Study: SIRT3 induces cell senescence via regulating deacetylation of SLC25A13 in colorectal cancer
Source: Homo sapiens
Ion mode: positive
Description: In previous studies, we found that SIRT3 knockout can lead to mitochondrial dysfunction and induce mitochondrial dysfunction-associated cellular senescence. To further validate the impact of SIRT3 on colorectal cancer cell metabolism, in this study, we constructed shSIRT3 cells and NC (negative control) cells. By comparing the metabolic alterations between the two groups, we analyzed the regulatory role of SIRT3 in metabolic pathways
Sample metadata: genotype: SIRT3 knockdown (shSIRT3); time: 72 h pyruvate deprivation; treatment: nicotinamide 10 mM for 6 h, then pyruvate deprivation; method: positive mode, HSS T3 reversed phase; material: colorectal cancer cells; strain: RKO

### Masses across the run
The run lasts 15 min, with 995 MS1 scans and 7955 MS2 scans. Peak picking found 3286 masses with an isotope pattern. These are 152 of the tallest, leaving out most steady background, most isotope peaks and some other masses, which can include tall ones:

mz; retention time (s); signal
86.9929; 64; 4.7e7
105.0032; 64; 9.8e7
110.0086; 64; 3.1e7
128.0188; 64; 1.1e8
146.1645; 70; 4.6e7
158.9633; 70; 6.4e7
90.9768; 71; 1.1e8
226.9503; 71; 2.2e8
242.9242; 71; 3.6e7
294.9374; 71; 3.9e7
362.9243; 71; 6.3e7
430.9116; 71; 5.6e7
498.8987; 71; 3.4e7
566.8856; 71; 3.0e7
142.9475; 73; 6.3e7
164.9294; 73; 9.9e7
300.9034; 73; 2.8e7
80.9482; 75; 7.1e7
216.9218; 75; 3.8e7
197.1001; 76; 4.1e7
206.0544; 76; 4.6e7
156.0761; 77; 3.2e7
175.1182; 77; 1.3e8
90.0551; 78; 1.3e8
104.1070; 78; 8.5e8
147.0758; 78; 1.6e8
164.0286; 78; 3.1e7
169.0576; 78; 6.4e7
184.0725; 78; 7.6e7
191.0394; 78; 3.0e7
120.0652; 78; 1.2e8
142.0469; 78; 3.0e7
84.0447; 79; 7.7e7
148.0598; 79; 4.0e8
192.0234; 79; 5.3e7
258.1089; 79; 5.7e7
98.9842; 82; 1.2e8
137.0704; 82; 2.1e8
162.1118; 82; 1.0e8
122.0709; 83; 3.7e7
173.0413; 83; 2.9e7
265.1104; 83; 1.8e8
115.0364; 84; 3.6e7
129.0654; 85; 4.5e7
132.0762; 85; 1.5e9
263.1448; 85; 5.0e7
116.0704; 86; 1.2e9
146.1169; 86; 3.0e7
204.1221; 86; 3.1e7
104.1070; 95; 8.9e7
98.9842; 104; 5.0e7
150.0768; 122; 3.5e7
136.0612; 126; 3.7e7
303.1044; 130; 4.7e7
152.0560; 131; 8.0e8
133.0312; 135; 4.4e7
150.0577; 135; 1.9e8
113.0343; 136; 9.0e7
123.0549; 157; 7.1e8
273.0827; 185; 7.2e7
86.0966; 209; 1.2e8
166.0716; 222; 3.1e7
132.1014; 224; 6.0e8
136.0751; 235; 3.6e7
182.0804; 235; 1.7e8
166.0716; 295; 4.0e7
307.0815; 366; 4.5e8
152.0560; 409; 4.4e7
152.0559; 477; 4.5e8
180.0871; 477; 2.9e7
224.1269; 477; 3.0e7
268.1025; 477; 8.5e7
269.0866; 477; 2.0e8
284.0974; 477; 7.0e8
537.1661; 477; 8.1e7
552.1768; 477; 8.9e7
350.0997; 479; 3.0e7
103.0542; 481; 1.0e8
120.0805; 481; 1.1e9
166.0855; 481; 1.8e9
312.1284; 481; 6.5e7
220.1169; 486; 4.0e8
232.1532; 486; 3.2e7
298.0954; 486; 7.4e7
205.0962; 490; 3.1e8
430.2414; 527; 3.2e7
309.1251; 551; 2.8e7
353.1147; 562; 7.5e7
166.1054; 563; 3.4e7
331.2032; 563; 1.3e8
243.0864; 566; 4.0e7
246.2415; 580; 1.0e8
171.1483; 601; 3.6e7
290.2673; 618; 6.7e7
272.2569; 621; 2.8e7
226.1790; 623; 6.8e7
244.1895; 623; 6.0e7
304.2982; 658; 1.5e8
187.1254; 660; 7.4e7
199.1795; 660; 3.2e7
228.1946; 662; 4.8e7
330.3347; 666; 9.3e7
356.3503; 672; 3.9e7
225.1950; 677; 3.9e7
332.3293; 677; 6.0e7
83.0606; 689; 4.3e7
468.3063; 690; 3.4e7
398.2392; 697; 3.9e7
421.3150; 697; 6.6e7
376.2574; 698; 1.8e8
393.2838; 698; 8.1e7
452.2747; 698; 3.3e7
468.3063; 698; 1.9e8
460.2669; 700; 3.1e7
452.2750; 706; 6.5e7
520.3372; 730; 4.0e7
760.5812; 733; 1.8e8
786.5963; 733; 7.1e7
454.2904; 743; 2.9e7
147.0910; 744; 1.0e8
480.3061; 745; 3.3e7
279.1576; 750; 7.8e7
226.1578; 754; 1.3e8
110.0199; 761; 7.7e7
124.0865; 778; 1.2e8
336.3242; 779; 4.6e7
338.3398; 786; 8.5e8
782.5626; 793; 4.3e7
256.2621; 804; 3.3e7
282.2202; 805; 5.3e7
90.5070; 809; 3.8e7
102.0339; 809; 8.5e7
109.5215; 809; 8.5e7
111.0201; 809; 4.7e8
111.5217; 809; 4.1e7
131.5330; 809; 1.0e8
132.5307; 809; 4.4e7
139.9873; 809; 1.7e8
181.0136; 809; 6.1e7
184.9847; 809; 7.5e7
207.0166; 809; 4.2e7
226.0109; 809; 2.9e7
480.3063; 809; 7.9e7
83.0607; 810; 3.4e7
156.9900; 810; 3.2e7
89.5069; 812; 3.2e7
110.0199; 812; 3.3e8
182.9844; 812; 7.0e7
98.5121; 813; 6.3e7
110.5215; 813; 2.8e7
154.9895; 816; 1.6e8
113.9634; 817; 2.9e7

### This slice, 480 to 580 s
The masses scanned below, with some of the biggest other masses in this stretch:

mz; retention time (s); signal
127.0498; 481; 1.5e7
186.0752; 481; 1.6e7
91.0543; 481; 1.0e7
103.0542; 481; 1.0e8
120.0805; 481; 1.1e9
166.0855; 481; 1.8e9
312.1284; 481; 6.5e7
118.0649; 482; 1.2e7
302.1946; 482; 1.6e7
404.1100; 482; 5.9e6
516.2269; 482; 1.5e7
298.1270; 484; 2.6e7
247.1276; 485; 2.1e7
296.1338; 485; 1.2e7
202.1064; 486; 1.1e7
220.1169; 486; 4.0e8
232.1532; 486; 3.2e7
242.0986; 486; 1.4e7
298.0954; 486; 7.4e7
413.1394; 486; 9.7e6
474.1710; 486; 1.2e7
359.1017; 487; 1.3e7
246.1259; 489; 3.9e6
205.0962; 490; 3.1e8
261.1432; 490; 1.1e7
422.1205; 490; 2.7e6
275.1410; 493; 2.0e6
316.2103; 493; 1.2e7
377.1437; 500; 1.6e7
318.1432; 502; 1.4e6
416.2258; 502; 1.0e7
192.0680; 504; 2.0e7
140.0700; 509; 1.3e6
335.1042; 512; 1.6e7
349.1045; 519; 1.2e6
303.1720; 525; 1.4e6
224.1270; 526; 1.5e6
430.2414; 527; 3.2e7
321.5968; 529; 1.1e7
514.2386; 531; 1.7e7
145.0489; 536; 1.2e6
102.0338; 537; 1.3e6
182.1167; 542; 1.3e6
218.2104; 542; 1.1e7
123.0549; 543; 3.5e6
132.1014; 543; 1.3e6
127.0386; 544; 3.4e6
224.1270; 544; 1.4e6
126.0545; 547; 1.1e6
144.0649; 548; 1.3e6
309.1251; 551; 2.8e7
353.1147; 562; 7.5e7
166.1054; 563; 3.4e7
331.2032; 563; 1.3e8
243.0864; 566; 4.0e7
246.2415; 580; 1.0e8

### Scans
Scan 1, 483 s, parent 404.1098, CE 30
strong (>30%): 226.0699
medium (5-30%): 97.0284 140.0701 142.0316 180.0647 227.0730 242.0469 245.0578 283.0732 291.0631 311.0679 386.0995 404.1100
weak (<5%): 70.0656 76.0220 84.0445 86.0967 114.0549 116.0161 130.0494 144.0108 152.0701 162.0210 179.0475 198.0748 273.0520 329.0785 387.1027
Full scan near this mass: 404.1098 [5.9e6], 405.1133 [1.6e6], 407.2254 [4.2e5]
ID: Fragments with one fitting formula: 140.0701 C7H10NO2+, 97.0284 C5H5O2+.

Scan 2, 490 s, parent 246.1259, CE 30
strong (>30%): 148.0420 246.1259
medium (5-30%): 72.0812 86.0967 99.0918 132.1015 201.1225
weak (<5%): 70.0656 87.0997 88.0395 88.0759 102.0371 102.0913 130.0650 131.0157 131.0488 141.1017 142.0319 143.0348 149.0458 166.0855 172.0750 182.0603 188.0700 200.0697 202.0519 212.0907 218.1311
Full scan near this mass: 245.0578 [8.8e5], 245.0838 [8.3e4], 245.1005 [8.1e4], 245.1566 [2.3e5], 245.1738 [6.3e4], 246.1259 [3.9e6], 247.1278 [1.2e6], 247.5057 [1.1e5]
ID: Fragments with one fitting formula: 132.1015 C6H14NO2+, 99.0918 C5H11N2+, 86.0967 C5H12N+, 72.0812 C4H10N+.

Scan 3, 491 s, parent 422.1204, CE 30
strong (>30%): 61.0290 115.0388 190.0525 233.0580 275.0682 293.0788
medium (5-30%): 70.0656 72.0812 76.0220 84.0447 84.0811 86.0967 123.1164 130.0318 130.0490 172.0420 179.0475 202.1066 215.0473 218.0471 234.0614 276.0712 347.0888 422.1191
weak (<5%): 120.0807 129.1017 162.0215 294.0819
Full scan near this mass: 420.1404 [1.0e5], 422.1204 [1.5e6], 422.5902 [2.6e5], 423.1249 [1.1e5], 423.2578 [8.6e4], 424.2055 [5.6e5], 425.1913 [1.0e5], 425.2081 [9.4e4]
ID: Mass differences fit C5H7NO3 to 293.0788. Fragments with one fitting formula: 123.1164 C9H15+, 115.0388 C5H7O3+, 86.0967 C5H12N+, 84.0447 C4H6NO+, 70.0656 C4H8N+. Commonly read as 86.0967 (leucine or isoleucine immonium), 84.0447 (glutamate or glutamine fragment), 70.0656 (proline immonium), though other structures fit.

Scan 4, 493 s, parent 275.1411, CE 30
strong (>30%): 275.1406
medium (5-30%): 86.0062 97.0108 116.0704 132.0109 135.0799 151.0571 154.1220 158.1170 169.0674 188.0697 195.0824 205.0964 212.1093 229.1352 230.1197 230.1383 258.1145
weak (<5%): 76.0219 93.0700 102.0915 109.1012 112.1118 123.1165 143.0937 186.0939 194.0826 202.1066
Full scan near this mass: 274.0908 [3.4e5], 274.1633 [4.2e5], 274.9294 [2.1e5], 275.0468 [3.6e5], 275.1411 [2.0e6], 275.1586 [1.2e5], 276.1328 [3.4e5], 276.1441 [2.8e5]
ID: Ion C12H23N2O3S+, likely [M+H]+ of C12H22N2O3S; structure open.
Structure candidates for C12H22N2O3S [M+H]+, most likely first:
- NC(=O)CCCCCCCC1NC(C(=O)O)CS1 (in silico) 0.13
- none of these 0.87

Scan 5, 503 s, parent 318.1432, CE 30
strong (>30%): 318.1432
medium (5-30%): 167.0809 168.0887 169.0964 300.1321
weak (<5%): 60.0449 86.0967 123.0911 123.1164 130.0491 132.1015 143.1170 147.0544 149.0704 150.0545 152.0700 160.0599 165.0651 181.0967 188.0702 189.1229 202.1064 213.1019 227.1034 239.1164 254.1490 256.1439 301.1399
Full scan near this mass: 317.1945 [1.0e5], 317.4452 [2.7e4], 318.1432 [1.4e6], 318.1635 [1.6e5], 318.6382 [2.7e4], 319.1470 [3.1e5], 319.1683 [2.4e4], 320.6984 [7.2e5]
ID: Fragments with one fitting formula: 167.0809 C8H11N2O2+, 152.0700 C8H10NO2+, 132.1015 C6H14NO2+, 123.0911 C7H11N2+, 86.0967 C5H12N+. Commonly read as 86.0967 (leucine or isoleucine immonium), though other structures fit.

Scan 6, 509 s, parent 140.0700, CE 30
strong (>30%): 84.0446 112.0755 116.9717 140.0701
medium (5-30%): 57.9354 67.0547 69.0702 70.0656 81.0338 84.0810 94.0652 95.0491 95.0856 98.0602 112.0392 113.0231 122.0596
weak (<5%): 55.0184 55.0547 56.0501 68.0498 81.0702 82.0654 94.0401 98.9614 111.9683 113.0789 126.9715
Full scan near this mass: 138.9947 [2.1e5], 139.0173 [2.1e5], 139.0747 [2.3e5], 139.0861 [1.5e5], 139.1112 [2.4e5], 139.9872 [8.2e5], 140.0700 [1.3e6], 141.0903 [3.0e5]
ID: Ion formula C7H10NO2+; adduct and structure open.

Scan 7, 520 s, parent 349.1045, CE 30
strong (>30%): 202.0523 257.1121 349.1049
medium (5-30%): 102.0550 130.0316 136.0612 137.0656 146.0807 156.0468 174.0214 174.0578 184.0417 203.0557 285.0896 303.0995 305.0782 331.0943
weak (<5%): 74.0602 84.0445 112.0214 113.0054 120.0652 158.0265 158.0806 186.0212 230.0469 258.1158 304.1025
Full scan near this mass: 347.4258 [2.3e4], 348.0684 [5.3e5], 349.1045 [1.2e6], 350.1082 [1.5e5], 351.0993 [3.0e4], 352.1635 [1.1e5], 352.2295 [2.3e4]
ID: Tentative composition C13H21N2O7S+.

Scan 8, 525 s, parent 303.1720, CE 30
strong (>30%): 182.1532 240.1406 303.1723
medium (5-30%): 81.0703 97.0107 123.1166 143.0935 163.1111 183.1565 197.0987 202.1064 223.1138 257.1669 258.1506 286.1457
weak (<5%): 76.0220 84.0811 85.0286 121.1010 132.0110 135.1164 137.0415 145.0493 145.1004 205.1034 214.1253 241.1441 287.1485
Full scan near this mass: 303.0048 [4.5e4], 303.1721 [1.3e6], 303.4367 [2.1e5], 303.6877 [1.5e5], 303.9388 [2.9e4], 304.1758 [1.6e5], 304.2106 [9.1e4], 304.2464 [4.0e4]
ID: Tentative composition C14H27N2O3S+.

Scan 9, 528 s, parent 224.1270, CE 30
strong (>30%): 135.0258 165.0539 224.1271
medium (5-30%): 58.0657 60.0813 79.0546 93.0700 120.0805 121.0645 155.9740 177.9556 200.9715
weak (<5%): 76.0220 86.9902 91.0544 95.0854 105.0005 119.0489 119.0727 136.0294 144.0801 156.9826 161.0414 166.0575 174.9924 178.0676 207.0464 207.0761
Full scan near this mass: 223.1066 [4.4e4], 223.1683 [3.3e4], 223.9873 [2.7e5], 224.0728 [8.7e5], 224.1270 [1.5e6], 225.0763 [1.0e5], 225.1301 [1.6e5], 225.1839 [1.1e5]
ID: Ion formula C12H18NO3+; adduct and structure open.

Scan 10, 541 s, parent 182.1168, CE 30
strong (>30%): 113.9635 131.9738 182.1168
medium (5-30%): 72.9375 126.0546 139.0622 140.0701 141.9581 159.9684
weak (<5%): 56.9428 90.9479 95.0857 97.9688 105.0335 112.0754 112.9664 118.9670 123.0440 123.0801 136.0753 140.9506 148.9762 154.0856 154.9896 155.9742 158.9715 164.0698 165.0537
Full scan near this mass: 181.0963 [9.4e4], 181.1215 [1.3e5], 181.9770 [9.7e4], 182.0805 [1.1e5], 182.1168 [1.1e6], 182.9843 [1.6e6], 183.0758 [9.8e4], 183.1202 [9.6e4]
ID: Ion formula C10H16NO2+; adduct and structure open. Possibly formed in the source.

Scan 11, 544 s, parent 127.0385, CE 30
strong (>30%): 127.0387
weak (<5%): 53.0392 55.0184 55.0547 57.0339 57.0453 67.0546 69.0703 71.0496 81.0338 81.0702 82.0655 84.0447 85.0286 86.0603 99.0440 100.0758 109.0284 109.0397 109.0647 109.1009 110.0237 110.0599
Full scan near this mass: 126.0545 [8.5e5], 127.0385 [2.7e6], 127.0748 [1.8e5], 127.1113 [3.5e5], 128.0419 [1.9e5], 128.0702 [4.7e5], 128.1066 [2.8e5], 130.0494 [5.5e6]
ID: Ion formula C6H7O3+; adduct and structure open.

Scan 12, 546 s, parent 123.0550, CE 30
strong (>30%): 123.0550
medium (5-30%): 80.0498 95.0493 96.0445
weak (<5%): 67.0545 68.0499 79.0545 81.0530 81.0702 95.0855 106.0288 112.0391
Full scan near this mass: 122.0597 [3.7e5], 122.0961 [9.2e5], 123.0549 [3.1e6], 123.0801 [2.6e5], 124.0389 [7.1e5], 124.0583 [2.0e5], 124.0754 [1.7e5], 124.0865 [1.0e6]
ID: Ion formula C6H7N2O+; adduct and structure open.

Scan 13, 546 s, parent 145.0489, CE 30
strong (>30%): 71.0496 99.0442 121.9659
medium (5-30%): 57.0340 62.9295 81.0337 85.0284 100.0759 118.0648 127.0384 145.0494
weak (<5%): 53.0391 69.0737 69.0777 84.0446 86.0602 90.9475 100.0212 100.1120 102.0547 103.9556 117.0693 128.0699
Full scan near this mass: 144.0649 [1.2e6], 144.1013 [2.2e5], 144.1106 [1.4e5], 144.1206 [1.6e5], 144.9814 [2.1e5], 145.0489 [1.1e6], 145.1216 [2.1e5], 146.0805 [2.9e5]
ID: Ion formula C6H9O4+; adduct and structure open.

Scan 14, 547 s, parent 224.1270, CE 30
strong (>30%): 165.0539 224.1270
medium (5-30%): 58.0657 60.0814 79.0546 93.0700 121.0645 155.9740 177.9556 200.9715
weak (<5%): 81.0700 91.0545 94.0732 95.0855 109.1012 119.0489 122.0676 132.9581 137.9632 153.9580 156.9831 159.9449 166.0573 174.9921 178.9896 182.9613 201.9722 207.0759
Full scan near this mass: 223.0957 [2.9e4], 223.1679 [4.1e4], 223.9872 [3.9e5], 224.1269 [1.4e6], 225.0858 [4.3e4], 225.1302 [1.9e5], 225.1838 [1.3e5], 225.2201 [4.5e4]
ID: Ion formula C12H18NO3+; adduct and structure open.

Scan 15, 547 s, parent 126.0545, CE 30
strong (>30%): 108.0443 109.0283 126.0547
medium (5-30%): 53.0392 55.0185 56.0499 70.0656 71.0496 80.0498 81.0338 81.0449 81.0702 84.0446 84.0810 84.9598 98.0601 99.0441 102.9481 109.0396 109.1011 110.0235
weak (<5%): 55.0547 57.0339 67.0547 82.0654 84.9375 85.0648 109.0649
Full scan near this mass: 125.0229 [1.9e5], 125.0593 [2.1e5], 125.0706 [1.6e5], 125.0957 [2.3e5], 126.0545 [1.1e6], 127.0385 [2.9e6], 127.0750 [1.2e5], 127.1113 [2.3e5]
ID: Ion formula C6H8NO2+; adduct and structure open.

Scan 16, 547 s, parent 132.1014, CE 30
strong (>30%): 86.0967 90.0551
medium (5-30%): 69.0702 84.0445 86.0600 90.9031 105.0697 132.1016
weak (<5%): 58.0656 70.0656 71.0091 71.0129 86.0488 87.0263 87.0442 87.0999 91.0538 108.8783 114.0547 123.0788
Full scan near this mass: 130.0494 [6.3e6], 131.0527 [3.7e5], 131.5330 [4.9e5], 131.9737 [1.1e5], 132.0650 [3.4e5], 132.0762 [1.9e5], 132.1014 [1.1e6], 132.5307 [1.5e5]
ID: Ion C6H14NO2+, likely [M+H]+ of C6H13NO2; structure open.
Structure candidates for C6H13NO2 [M+H]+, most likely first:
- Leucine, CC(C)CC(N)C(=O)O 0.32
- Isoleucine, CCC(C)C(N)C(=O)O 0.05
- none of these 0.63

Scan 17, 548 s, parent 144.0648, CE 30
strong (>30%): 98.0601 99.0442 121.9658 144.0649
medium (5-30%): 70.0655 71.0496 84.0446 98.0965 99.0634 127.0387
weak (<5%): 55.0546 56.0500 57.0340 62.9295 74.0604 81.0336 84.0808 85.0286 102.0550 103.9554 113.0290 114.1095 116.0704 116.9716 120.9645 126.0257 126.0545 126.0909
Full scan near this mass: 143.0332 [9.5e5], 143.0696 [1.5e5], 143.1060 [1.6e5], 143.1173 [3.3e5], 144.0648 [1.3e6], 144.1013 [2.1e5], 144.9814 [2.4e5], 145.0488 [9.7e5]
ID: Ion formula C6H10NO3+; adduct and structure open.

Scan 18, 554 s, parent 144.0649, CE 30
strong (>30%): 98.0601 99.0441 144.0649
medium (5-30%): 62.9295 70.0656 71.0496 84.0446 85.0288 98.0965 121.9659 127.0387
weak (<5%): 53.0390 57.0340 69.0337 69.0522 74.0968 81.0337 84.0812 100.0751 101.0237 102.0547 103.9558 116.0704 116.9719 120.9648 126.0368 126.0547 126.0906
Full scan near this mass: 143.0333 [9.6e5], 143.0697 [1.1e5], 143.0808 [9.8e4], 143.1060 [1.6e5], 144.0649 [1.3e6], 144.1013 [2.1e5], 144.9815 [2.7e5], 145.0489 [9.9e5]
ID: Ion formula C6H10NO3+; adduct and structure open.

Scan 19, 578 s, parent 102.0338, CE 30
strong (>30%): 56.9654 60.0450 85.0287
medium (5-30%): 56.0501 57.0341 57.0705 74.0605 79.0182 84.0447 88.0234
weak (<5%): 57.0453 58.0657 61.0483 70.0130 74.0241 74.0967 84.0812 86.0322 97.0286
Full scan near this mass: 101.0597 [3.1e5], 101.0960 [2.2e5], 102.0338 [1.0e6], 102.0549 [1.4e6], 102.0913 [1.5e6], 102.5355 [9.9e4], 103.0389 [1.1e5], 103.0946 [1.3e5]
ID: Unknown. The spectrum may be mixed.

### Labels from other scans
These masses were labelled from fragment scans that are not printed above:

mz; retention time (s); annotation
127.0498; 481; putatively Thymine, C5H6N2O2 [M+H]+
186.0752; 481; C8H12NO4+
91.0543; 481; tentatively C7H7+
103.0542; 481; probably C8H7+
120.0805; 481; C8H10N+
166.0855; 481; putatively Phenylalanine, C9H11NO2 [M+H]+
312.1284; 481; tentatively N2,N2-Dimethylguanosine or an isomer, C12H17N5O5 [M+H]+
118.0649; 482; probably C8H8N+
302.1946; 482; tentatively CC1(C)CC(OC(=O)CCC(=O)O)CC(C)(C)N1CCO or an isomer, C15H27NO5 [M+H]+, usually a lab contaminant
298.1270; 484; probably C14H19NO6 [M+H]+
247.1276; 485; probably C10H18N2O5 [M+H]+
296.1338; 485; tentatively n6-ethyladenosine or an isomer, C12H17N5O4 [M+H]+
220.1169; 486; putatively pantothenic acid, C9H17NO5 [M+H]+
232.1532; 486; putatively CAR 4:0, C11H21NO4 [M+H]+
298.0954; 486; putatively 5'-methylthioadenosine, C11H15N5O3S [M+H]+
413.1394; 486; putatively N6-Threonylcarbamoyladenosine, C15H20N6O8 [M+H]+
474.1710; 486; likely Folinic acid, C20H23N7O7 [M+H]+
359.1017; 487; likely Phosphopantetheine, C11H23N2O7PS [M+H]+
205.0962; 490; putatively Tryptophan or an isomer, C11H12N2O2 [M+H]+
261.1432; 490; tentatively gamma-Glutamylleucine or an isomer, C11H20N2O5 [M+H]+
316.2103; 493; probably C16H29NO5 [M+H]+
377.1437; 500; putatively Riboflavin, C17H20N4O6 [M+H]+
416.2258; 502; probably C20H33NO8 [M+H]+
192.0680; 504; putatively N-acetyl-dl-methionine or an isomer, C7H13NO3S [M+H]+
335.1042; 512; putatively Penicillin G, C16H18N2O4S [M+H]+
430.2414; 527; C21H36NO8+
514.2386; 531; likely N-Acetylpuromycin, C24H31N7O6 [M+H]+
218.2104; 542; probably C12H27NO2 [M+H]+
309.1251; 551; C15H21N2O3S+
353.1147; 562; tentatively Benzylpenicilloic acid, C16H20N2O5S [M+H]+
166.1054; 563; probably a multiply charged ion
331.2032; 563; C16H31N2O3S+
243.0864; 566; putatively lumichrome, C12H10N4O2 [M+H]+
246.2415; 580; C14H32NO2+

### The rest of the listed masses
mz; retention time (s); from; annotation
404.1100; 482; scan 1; not assigned
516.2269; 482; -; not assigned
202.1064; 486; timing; probably [M+H-H2O]+ of the molecule that gives 220.1169 (putatively pantothenic acid)
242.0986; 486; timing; probably [M+Na]+ of the molecule that gives 220.1169 (putatively pantothenic acid)
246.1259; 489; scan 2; not assigned
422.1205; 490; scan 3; not assigned
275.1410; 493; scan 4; probably C12H22N2O3S [M+H]+
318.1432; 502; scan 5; not assigned
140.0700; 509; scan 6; C7H10NO2+
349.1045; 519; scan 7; tentatively C13H21N2O7S+
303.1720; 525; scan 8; tentatively C14H27N2O3S+
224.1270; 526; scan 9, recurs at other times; C12H18NO3+ (perhaps background, or a peak's tail)
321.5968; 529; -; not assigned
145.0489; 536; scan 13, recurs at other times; C6H9O4+ (perhaps background, or a peak's tail)
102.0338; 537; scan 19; not assigned
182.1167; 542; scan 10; probably C10H16NO2+
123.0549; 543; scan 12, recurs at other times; C6H7N2O+ (perhaps background, or a peak's tail)
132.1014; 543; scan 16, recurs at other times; probably C6H13NO2 [M+H]+ (perhaps background, or a peak's tail)
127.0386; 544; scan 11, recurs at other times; C6H7O3+ (perhaps background, or a peak's tail)
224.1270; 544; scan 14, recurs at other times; C12H18NO3+ (perhaps background, or a peak's tail)
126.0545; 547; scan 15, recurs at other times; C6H8NO2+ (perhaps background, or a peak's tail)
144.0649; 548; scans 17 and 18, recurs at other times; C6H10NO3+ (perhaps background, or a peak's tail)

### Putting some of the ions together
- At 486 s, 3 masses probably come from one molecule, putatively pantothenic acid (C9H17NO5): 220.1169 [M+H]+, 242.0986 [M+Na]+ and 202.1064 [M+H-H2O]+.